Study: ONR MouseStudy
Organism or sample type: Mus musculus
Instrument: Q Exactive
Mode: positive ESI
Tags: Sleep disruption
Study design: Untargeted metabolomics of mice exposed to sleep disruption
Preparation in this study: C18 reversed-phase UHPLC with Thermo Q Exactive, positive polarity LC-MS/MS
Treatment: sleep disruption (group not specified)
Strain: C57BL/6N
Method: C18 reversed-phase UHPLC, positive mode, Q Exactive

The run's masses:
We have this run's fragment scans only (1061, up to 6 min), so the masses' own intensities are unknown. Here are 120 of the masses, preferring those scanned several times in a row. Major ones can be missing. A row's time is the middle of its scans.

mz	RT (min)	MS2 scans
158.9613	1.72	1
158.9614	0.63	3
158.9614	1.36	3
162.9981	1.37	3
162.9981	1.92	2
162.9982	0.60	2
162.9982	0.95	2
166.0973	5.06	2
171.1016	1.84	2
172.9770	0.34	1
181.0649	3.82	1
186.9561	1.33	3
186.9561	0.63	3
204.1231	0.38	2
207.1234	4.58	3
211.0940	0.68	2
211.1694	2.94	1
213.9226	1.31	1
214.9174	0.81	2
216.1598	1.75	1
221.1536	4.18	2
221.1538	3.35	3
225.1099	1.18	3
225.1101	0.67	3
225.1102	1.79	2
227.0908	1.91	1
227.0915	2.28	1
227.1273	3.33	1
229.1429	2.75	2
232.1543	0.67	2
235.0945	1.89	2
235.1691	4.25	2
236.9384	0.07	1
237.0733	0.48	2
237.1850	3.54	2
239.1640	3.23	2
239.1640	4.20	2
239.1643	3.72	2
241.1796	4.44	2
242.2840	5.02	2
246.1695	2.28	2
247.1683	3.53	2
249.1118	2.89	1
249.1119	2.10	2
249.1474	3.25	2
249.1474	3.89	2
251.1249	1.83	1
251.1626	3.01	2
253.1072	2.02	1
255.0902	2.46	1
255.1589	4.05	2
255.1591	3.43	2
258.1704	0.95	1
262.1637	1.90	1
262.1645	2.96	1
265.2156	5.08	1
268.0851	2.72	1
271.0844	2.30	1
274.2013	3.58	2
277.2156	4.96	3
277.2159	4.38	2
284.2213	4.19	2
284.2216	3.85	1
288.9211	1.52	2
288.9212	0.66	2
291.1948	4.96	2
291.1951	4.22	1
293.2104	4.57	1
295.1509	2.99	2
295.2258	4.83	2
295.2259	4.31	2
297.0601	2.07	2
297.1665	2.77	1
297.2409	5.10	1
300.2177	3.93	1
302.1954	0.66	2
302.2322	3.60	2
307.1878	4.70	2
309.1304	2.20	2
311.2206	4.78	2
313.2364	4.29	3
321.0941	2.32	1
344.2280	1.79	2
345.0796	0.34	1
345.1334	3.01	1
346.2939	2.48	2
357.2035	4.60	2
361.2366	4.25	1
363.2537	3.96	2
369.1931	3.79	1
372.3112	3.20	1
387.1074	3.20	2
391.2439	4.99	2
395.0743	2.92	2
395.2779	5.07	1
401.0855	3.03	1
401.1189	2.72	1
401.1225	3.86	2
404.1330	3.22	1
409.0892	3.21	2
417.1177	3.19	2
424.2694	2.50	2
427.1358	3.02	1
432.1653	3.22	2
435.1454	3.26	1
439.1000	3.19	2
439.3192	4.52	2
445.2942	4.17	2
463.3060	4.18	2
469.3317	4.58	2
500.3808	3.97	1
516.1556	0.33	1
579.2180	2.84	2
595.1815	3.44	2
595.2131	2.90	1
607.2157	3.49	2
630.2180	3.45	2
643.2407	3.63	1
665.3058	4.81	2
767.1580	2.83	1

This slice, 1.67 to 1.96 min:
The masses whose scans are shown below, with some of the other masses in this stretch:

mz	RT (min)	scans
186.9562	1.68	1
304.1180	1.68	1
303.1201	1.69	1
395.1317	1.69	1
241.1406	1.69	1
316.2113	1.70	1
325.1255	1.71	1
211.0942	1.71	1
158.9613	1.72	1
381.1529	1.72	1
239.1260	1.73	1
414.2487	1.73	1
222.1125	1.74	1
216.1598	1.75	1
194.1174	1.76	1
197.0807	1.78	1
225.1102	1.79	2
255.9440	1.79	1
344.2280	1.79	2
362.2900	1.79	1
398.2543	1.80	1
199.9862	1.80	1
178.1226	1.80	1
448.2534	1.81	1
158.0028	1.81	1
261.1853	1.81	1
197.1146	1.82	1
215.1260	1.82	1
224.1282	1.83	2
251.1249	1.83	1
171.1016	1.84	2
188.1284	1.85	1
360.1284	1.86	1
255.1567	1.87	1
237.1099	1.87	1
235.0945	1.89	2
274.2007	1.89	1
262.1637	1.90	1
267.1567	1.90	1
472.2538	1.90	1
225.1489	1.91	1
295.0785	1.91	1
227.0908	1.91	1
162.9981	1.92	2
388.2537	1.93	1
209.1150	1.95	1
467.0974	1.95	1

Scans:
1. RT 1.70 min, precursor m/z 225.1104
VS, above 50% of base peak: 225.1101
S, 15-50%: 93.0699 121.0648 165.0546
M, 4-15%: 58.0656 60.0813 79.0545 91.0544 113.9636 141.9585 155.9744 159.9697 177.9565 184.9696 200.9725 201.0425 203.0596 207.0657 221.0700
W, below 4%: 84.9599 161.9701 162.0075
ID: Ion formula probably C10H18NaO4+. A better scan would help confirm this.

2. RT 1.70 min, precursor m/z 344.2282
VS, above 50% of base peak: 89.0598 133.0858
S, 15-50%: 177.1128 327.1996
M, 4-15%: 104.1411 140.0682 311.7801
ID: [M+NH4]+ of C14H30O8: heptaethylene glycol, OCCOCCOCCOCCOCCOCCOCCO. Confidence 0.95. Class: Organooxygen compounds.
Candidates for C14H30O8 [M+NH4]+, with the chance of each:
- heptaethylene glycol, OCCOCCOCCOCCOCCOCCOCCO (0.95)
- none of these (0.05)
Peak formulas, by exact mass:
- 327.1996 C14H31O8+ loss of NH3
- 177.1128 C8H17O4+ (piece *CCOCCOCCOCCO)
- 133.0858 C6H13O3+ (piece *CCOCCOCCO)
- 89.0598 C4H9O2+ (piece *CCOCCO)

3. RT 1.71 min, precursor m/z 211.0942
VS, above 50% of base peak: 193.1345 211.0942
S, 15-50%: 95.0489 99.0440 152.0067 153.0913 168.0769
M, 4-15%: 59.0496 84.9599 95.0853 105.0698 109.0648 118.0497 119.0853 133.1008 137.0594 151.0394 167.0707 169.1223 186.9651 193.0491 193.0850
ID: Precursor loses H2O to 193.0850. Small ions: 133.1008 C10H13+, 118.0497 C4H8NO3+, 95.0853 C7H11+, 59.0496 C3H7O+.

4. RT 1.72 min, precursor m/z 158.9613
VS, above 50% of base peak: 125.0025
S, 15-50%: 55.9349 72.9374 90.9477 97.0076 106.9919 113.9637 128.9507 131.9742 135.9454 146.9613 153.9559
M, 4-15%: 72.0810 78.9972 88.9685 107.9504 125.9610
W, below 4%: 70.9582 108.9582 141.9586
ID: Likely salt cluster ion. Confidence 0.80.

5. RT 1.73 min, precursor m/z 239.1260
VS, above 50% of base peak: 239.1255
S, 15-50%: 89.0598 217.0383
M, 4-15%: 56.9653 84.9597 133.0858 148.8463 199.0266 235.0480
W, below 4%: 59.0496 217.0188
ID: Ion formula probably C11H20NaO4+. Another ion of the same compound would help confirm this.

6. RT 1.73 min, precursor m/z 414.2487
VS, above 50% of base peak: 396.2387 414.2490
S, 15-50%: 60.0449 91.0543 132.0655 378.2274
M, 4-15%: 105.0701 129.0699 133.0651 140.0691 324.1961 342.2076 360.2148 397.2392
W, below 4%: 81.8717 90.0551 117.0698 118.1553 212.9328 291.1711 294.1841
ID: C21H36NO7+; most likely C21H35NO7 as [M+H]+. No structure assigned. Confidence 0.98.
Peak formulas, by exact mass:
- 414.2490 C21H36NO7+ precursor
- 396.2387 C21H34NO6+ loss of H2O
- 378.2274 C21H32NO5+ loss of 2 H2O
- 342.2076 C21H28NO3+
- 324.1961 C21H26NO2+
- 294.1841 C20H24NO+
- 133.0651 C9H9O+
- 132.0655 C5H10NO3+
- 129.0699 C10H9+
- 117.0698 C9H9+
- 105.0701 C8H9+
- 91.0543 C7H7+
- 90.0551 C3H8NO2+
- 60.0449 C2H6NO+

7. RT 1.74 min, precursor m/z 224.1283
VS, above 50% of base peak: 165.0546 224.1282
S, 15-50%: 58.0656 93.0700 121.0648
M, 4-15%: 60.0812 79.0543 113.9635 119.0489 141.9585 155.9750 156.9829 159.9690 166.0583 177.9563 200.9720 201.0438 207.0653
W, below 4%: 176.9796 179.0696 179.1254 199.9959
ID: Composition C12H18NO3+; not identified further. Confidence 1.00.
Peak formulas, by exact mass:
- 224.1282 C12H18NO3+ precursor
- 179.0696 C10H11O3+ loss of C2H7N
- 165.0546 C9H9O3+ loss of C3H9N
- 121.0648 C8H9O+
- 119.0489 C8H7O+
- 93.0700 C7H9+
- 79.0543 C6H7+
- 60.0812 C3H10N+
- 58.0656 C3H8N+

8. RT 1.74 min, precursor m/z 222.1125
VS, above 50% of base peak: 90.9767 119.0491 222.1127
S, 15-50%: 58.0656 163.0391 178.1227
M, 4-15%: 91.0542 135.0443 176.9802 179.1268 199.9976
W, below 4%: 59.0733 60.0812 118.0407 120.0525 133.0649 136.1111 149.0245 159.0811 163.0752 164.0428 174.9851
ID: Composition C12H16NO3+; not identified further. Confidence 1.00.
Candidates for C12H16NO3 [M]+, with the chance of each:
- C[N+](C)(C)CC(=O)c1ccc(C(=O)O)cc1 (in silico) (0.09)
- C[N+](C)(C)C(C(=O)O)C(=O)c1ccccc1 (in silico) (0.07)
- none of these (0.84)
Peak formulas, by exact mass:
- 222.1127 C12H16NO3+ precursor
- 178.1227 C11H16NO+ loss of CO2
- 163.0752 C10H11O2+ loss of C2H5NO
- 163.0391 C9H7O3+ loss of C3H9N
- 159.0811 C11H11O+ loss of CH5NO2
- 135.0443 C8H7O2+ loss of C4H9NO
- 133.0649 C9H9O+ loss of C3H7NO2
- 119.0491 C8H7O+
- 91.0542 C7H7+
- 60.0812 C3H10N+
- 58.0656 C3H8N+

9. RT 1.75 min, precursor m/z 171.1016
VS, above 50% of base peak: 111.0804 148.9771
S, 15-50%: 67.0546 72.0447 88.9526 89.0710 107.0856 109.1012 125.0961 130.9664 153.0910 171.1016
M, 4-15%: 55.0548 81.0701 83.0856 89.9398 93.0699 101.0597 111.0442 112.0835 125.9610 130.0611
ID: C9H15O3+; most likely C9H14O3 as [M+H]+. No structure assigned. Confidence 0.93.
Peak formulas, by exact mass:
- 171.1016 C9H15O3+ precursor
- 153.0910 C9H13O2+ loss of H2O
- 125.0961 C8H13O+ loss of CH2O2
- 111.0804 C7H11O+ loss of C2H4O2
- 111.0442 C6H7O2+ loss of C3H8O
- 109.1012 C8H13+ loss of CH2O3
- 107.0856 C8H11+ loss of CH2O2 + H2O
- 101.0597 C5H9O2+ loss of C4H6O
- 93.0699 C7H9+ loss of C2H6O3
- 83.0856 C6H11+ loss of C3H4O3
- 81.0701 C6H9+ loss of C3H6O3
- 67.0546 C5H7+
- 55.0548 C4H7+

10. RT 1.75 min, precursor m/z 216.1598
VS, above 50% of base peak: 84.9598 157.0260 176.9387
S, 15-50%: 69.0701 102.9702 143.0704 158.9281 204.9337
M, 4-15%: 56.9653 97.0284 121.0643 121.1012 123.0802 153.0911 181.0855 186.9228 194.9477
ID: Composition C11H22NO3+; not identified further. A better scan would help confirm this.

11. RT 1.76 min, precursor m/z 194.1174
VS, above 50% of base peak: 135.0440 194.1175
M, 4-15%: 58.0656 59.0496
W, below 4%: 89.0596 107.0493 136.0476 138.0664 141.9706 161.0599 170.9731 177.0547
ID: [M]+ of C11H16NO2; best candidate, uncertain: (4-carboxyphenyl)methyl-trimethylazanium, C[N+](C)(C)Cc1ccc(C(=O)O)cc1. Confidence 0.55.
Candidates for C11H16NO2 [M]+, with the chance of each:
- (4-carboxyphenyl)methyl-trimethylazanium, C[N+](C)(C)Cc1ccc(C(=O)O)cc1 (0.55)
- (3-carboxyphenyl)methyl-trimethylazanium, C[N+](C)(C)Cc1cccc(C(=O)O)c1 (0.06)
- none of these (0.39)
Peak formulas, by exact mass:
- 194.1175 C11H16NO2+ precursor
- 135.0440 C8H7O2+ loss of C3H9N
- 107.0493 C7H7O+ loss of C4H9NO
- 59.0496 C3H7O+
- 58.0656 C3H8N+

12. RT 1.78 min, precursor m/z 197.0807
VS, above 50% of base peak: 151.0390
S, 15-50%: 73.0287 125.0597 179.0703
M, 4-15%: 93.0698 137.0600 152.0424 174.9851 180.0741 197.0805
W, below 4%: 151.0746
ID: [M+H]+ of C10H12O4; best candidate, uncertain: beta-Hydroxypropiovanillone, COc1cc(C(=O)CCO)ccc1O. Confidence 0.56. Class: Organooxygen compounds.
Candidates for C10H12O4 [M+H]+, with the chance of each:
- beta-Hydroxypropiovanillone, COc1cc(C(=O)CCO)ccc1O (0.56)
- 3-hydroxy-1-(3-hydroxy-4-methoxyphenyl)propan-1-one, COc1ccc(C(=O)CCO)cc1O (0.03)
- none of these (0.41)
Peak formulas, by exact mass:
- 197.0805 C10H13O4+ precursor
- 179.0703 C10H11O3+ loss of H2O
- 151.0390 C8H7O3+ loss of C2H6O
- 137.0600 C8H9O2+ loss of C2H4O2
- 125.0597 C7H9O2+ loss of C3H4O2
- 93.0698 C7H9+
- 73.0287 C3H5O2+

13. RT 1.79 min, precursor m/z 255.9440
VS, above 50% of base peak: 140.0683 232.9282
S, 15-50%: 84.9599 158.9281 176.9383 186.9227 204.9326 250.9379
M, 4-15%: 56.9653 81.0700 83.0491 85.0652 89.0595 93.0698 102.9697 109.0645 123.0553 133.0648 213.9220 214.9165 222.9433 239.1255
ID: Likely inorganic or metal-containing ion. Confidence 0.80.

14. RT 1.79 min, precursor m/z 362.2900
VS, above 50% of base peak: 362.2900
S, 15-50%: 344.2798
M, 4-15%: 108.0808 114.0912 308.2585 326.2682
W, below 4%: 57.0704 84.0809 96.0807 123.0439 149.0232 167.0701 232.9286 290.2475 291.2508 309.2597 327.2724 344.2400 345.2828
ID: C19H40NO5+; most likely C19H39NO5 as [M+H]+. No structure assigned. Confidence 0.94.
Peak formulas, by exact mass:
- 362.2900 C19H40NO5+ precursor
- 344.2798 C19H38NO4+ loss of H2O
- 326.2682 C19H36NO3+ loss of 2 H2O
- 308.2585 C19H34NO2+ loss of 3 H2O
- 290.2475 C19H32NO+
- 167.0701 C9H11O3+
- 114.0912 C6H12NO+
- 108.0808 C7H10N+
- 96.0807 C6H10N+
- 84.0809 C5H10N+
- 57.0704 C4H9+

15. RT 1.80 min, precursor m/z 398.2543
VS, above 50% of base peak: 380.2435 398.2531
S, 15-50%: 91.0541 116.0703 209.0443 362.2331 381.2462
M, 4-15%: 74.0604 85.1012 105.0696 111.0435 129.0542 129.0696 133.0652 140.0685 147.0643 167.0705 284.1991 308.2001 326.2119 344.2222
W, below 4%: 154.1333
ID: Ion formula probably C21H36NO6+. Confidence 0.57.
Peak formulas, by exact mass:
- 398.2531 C21H36NO6+ precursor
- 380.2435 C21H34NO5+ loss of H2O
- 362.2331 C21H32NO4+ loss of 2 H2O
- 344.2222 C21H30NO3+ loss of 3 H2O
- 326.2119 C21H28NO2+
- 308.2001 C21H26NO+
- 209.0443 C10H9O5+
- 167.0705 C9H11O3+
- 147.0643 C6H11O4+
- 133.0652 C9H9O+
- 129.0696 C10H9+
- 129.0542 C6H9O3+
- 116.0703 C5H10NO2+
- 111.0435 C6H7O2+
- 105.0696 C8H9+
- 91.0541 C7H7+
- 85.1012 C6H13+
- 74.0604 C3H8NO+

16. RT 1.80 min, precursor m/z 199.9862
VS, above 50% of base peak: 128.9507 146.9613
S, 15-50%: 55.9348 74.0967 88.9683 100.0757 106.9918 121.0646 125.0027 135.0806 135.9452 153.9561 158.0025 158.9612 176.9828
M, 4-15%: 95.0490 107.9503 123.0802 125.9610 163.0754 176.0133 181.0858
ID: Likely inorganic or metal-containing ion. Confidence 0.80.

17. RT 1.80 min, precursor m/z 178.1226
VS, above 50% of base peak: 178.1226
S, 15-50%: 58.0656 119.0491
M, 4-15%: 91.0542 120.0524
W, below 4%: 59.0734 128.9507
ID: Composition C11H16NO+; not identified further. Confidence 1.00. Class: Benzene and substituted derivatives.
Candidates for C11H16NO [M]+, with the chance of each:
- (3-formylphenyl)methyl-trimethylazanium, C[N+](C)(C)Cc1cccc(C=O)c1 (0.18)
- (2-formylphenyl)methyl-trimethylazanium, C[N+](C)(C)Cc1ccccc1C=O (0.18)
- trimethyl(phenacyl)azanium, C[N+](C)(C)CC(=O)c1ccccc1 (0.16)
- (4-formylphenyl)methyl-trimethylazanium, C[N+](C)(C)Cc1ccc(C=O)cc1 (0.04)
- none of these (0.44)
Peak formulas, by exact mass:
- 178.1226 C11H16NO+ precursor
- 119.0491 C8H7O+ loss of C3H9N
- 91.0542 C7H7+ loss of C4H9NO
- 58.0656 C3H8N+

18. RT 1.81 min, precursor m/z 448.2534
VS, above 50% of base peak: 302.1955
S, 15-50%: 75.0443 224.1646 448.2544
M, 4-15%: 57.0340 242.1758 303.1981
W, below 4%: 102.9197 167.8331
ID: Precursor loses C6H10O4 to 302.1955. Small ions: 75.0443 C3H7O2+, 57.0340 C3H5O+.

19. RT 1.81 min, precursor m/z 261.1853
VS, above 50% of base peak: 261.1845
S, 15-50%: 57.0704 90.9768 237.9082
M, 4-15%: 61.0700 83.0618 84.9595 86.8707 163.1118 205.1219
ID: Precursor loses C4H8 to 205.1219. Small ions: 57.0704 C4H9+.

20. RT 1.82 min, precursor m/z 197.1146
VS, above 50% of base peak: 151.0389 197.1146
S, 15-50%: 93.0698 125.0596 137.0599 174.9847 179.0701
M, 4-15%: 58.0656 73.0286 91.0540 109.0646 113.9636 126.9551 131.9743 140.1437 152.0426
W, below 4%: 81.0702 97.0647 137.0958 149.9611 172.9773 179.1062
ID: Small ions: 73.0286 C3H5O2+, 58.0656 C3H8N+.

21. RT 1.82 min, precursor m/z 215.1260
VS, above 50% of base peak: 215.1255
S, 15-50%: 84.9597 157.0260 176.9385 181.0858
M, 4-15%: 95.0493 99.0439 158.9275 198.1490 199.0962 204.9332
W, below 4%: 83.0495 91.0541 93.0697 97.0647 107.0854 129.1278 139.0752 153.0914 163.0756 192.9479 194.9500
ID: Small ions: 129.1278 C8H17O+, 107.0854 C8H11+, 93.0697 C7H9+.

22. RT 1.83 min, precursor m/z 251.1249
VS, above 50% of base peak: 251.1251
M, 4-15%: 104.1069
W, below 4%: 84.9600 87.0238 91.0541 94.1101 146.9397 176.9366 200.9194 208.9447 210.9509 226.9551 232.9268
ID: Ion formula probably C12H20NaO4+. Another ion of the same compound would help confirm this.

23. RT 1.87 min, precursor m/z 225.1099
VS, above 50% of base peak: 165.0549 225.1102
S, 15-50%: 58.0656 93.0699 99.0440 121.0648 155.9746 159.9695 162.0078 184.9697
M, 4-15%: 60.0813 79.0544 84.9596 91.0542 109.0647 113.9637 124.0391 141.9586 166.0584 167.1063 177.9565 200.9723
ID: C10H18NaO4+; most likely C10H18O4 as [M+Na]+. No structure assigned.

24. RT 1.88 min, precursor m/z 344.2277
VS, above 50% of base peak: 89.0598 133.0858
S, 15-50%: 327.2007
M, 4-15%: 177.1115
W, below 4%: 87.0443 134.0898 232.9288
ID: [M+NH4]+ of C14H30O8: heptaethylene glycol, OCCOCCOCCOCCOCCOCCOCCO. Confidence 0.96. Class: Organooxygen compounds.
Candidates for C14H30O8 [M+NH4]+, with the chance of each:
- heptaethylene glycol, OCCOCCOCCOCCOCCOCCOCCO (0.96)
- none of these (0.04)
Peak formulas, by exact mass:
- 327.2007 C14H31O8+ loss of NH3
- 177.1115 C8H17O4+ (piece *CCOCCOCCOCCO)
- 133.0858 C6H13O3+ (piece *CCOCCOCCO)
- 89.0598 C4H9O2+ (piece *CCOCCO)

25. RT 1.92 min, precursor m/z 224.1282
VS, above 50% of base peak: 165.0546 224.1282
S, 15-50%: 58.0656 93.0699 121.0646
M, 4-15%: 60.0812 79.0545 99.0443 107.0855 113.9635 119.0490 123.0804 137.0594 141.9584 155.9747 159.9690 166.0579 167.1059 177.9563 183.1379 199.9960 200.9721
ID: Composition C12H18NO3+; not identified further. Confidence 1.00.
Peak formulas, by exact mass:
- 224.1282 C12H18NO3+ precursor
- 167.1059 C10H15O2+ loss of C2H3NO
- 165.0546 C9H9O3+ loss of C3H9N
- 137.0594 C8H9O2+ loss of C4H9NO
- 123.0804 C8H11O+
- 121.0646 C8H9O+
- 119.0490 C8H7O+
- 107.0855 C8H11+
- 99.0443 C5H7O2+
- 93.0699 C7H9+
- 79.0545 C6H7+
- 60.0812 C3H10N+
- 58.0656 C3H8N+

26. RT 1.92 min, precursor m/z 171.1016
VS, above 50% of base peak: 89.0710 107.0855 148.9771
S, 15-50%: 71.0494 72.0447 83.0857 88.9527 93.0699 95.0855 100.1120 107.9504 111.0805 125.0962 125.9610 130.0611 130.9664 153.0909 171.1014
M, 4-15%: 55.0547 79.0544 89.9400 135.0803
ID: Composition C9H15O3+; not identified further.

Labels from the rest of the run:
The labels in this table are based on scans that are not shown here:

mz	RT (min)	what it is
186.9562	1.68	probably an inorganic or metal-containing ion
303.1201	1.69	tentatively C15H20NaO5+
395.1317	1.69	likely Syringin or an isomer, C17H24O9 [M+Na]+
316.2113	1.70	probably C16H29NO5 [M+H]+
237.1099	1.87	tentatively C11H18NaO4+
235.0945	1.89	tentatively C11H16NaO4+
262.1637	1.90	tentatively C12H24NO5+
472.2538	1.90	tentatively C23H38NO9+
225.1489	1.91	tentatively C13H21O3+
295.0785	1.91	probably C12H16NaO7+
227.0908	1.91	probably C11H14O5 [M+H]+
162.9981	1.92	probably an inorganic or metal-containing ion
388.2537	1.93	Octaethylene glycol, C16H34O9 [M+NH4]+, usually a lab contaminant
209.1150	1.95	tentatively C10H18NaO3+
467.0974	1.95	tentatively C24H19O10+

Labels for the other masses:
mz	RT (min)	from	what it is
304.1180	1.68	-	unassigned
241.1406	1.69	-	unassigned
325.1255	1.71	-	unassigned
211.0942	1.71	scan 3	unassigned
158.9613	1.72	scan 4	probably a salt cluster ion
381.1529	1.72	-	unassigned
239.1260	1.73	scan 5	tentatively C11H20NaO4+
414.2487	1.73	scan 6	probably C21H35NO7 [M+H]+
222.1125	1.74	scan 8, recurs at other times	C12H16NO3+ (perhaps background, or a peak's tail)
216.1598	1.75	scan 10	probably C11H22NO3+
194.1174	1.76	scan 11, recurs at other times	tentatively (4-carboxyphenyl)methyl-trimethylazanium, C11H16NO2 [M]+, usually a lab contaminant (perhaps background, or a peak's tail)
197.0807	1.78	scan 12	tentatively beta-Hydroxypropiovanillone, C10H12O4 [M+H]+
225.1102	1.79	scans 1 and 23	probably C10H18O4 [M+Na]+
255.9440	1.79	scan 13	probably an inorganic or metal-containing ion
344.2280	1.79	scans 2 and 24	heptaethylene glycol, C14H30O8 [M+NH4]+, usually a lab contaminant
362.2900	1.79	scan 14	probably C19H39NO5 [M+H]+
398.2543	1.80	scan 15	tentatively C21H36NO6+
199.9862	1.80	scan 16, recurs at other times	probably an inorganic or metal-containing ion (perhaps background, or a peak's tail)
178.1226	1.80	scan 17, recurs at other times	C11H16NO+ (perhaps background, or a peak's tail)
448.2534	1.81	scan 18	unassigned
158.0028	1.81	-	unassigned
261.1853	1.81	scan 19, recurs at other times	unassigned (perhaps background, or a peak's tail)
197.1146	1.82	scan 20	unassigned
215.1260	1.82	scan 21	unassigned
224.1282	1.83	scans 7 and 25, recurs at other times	C12H18NO3+ (perhaps background, or a peak's tail)
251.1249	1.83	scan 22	tentatively C12H20NaO4+
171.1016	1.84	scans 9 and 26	probably C9H14O3 [M+H]+
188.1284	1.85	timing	probably [M+NH4]+ of the molecule that gives 171.1016 (C9H14O3)
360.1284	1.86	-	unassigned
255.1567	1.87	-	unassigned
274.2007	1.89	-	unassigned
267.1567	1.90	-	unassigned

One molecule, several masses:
- At 1.84 min, 2 masses probably come from one molecule, C9H14O3: 171.1016 [M+H]+ and 188.1284 [M+NH4]+.